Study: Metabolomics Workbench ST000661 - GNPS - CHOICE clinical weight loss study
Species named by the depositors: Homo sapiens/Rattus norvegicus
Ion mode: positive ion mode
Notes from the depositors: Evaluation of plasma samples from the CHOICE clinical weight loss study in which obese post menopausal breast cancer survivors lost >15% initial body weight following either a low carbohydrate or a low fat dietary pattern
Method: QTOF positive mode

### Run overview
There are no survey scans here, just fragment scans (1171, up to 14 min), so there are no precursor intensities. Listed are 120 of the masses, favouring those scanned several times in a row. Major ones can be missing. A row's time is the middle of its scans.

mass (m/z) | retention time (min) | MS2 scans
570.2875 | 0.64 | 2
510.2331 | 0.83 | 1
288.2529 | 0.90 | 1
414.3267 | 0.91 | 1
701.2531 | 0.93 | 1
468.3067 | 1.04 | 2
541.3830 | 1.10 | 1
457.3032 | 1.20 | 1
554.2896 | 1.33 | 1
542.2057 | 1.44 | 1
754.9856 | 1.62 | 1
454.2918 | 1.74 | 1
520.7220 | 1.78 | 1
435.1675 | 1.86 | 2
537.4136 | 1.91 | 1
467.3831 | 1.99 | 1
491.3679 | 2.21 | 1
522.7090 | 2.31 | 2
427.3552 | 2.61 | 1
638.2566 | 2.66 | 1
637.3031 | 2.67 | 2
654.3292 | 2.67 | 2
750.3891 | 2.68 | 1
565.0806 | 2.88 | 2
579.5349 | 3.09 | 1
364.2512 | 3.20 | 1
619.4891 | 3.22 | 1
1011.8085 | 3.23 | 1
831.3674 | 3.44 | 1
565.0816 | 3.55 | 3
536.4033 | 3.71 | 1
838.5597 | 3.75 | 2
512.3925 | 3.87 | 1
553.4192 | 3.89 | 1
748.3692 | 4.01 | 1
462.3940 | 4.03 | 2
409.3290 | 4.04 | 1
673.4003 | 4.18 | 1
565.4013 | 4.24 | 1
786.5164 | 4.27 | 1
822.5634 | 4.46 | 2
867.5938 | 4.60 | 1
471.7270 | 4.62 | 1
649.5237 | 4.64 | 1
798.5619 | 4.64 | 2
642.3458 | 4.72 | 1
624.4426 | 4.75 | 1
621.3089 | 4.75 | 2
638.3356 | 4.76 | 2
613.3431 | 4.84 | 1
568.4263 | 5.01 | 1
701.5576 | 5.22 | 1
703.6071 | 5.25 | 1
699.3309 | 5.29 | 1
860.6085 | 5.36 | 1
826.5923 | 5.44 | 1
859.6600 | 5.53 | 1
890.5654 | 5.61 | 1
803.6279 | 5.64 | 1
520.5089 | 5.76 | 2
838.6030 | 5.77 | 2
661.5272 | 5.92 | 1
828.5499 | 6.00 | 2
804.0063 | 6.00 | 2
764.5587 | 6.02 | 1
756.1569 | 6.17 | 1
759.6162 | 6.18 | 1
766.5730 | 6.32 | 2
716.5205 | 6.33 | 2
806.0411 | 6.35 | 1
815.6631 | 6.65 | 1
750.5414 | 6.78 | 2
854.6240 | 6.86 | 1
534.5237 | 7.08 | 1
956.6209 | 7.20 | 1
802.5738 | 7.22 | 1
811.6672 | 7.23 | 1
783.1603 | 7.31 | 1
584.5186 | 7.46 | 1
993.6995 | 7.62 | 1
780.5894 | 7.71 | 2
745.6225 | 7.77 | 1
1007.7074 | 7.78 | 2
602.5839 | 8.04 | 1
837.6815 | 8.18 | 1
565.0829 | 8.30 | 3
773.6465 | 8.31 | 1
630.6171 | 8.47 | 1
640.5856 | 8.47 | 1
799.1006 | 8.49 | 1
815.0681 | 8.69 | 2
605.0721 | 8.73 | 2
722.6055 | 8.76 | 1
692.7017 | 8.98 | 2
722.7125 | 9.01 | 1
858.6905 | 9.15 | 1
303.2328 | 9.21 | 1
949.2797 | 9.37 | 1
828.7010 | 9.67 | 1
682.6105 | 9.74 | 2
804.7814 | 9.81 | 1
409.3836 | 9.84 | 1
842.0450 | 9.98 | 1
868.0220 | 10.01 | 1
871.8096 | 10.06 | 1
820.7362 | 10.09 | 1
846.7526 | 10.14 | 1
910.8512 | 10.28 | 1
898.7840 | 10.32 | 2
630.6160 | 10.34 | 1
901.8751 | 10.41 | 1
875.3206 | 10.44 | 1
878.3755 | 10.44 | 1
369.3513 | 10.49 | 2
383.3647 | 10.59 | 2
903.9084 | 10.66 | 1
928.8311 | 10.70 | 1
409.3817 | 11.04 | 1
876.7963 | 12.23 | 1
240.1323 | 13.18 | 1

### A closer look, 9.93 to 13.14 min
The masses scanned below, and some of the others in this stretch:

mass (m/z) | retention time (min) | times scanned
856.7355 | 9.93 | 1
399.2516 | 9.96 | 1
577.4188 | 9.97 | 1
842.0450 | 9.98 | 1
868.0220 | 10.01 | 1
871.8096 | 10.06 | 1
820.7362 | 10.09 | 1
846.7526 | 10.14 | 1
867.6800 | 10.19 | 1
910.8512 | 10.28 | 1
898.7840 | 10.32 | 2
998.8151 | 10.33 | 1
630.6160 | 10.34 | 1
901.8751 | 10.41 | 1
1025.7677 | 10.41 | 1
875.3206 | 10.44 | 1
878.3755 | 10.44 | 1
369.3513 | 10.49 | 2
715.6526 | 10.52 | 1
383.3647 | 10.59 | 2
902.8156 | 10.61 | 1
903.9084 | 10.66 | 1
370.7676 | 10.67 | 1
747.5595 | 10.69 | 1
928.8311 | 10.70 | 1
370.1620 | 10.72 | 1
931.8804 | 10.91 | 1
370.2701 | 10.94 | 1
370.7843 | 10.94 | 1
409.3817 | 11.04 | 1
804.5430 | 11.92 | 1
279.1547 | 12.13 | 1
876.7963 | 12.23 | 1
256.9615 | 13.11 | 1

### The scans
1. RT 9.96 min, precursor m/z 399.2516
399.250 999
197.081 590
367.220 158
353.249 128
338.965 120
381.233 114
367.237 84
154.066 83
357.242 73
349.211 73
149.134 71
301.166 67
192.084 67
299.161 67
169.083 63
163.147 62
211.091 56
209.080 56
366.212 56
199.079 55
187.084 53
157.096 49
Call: Precursor loses C2H2O to 357.242. No confident formula. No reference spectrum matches.

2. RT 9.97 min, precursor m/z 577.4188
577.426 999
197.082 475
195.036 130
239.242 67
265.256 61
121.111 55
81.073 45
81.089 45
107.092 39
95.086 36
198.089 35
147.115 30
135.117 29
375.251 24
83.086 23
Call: Low-mass fragments fit 135.117 C10H15+, 95.086 C7H11+. No confident formula. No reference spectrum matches.

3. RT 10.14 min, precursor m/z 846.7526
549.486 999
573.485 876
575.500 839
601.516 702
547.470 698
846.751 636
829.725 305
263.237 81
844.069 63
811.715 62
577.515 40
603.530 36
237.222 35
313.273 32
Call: Lipid: TG 50:3 (C53H96O6, [M+NH4]+).
Annotated peaks: 263.237 C18H31O+; 547.470 C35H63O4+; 549.486 C35H65O4+; 811.715 C53H95O5+; 829.725 C53H97O6+; 846.751 C53H100NO6+ (precursor)

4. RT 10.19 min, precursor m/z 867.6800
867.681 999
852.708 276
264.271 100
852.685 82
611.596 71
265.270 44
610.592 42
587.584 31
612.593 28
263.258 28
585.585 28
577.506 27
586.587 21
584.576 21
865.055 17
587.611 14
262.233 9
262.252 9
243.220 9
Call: Elutes with scan 3, and together they fit one molecule, C53H96O6, as [M+NH4]+ there and [M+K]+ here. That would make the ion C53H96KO6+.

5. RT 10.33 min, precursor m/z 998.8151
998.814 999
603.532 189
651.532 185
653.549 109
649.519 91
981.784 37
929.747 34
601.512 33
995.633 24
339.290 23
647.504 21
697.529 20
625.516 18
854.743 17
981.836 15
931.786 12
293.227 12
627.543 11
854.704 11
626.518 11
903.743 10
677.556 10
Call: Ion formula C65H108NO6+; adduct and structure open. A better scan would help confirm this.

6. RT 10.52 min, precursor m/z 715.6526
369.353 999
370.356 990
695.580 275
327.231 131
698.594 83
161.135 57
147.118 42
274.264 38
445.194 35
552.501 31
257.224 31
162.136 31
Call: Tentative formulas, best first: C42H87N2O6+ 0.15. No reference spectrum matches.

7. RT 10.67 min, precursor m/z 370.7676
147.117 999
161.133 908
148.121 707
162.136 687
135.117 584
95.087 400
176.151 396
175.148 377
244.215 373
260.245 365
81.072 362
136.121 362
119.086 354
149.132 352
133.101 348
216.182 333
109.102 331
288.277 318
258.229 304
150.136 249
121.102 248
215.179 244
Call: Low-mass fragments fit 161.133 C12H17+, 149.132 C11H17+, 147.117 C11H15+, 135.117 C10H15+, 133.101 C10H13+, 121.102 C9H13+, 119.086 C9H11+. No confident formula. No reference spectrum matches.

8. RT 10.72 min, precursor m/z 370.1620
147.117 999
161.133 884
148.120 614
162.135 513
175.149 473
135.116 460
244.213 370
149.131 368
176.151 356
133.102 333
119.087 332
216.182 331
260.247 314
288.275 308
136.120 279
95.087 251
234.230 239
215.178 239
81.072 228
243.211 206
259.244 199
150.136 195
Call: Low-mass fragments fit 161.133 C12H17+, 147.117 C11H15+. No confident formula. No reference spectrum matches.

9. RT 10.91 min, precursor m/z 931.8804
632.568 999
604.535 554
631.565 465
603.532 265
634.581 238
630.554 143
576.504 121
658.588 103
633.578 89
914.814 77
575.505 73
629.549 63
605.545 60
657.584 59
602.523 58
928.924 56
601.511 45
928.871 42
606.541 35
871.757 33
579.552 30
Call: Best ion formula, uncertain: C59H115N2O5+. This ion alone may not settle the call.

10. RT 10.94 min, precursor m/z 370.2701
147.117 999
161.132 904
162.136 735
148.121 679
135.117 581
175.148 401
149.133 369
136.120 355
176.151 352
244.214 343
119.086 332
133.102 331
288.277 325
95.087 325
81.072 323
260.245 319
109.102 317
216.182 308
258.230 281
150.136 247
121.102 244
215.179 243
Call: Low-mass fragments fit 161.132 C12H17+, 149.133 C11H17+, 147.117 C11H15+, 135.117 C10H15+, 133.102 C10H13+, 121.102 C9H13+, 119.086 C9H11+. No confident formula. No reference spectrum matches.

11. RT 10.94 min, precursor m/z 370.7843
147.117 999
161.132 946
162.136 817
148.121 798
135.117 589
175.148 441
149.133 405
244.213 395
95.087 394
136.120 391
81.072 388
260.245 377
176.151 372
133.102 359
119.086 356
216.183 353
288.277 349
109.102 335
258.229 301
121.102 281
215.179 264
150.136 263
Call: Low-mass fragments fit 161.132 C12H17+, 149.133 C11H17+, 147.117 C11H15+, 135.117 C10H15+, 133.102 C10H13+, 121.102 C9H13+, 119.086 C9H11+. No confident formula. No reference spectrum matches.

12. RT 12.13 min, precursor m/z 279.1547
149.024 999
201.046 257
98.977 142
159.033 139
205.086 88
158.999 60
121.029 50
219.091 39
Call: Probably not a sample metabolite as such: calcium adduct ion, CaC10H27N2O4+. (p = 0.73)

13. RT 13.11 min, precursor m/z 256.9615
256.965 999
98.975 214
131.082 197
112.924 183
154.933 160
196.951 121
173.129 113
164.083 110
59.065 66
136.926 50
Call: No confident formula. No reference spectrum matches.

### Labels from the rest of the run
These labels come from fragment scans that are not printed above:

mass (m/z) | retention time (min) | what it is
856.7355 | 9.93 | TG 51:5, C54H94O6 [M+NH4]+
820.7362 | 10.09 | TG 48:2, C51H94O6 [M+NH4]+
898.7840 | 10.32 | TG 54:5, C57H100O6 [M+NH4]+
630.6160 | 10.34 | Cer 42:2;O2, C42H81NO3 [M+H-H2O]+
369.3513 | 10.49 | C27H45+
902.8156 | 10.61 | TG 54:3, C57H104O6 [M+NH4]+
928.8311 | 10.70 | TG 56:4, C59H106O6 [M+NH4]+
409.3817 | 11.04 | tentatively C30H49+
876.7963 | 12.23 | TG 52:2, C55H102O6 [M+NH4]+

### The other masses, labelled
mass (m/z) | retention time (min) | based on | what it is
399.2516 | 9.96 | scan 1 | unknown
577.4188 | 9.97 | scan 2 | unknown
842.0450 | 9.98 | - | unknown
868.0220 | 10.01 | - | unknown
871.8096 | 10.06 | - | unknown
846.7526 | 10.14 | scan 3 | TG 50:3, C53H96O6 [M+NH4]+
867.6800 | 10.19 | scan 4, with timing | probably [M+K]+ of the molecule that gives 846.7526 (TG 50:3)
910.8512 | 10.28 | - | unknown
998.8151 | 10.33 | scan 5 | probably C65H108NO6+
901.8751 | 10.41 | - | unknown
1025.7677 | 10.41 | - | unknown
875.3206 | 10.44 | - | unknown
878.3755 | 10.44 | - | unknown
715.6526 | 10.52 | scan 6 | unknown
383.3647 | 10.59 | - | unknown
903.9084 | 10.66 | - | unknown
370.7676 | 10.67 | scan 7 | unknown
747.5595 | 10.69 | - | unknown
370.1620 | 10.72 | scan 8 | unknown
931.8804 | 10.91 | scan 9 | tentatively C59H115N2O5+
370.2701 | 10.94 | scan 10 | unknown
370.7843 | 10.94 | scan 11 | unknown
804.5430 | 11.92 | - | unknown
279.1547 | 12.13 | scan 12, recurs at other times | probably a calcium adduct ion (perhaps background, or a peak's tail)
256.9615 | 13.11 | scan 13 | unknown

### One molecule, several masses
- At 10.14 min, 2 masses probably come from one molecule, TG 50:3 (C53H96O6): 846.7526 [M+NH4]+ and 867.6800 [M+K]+.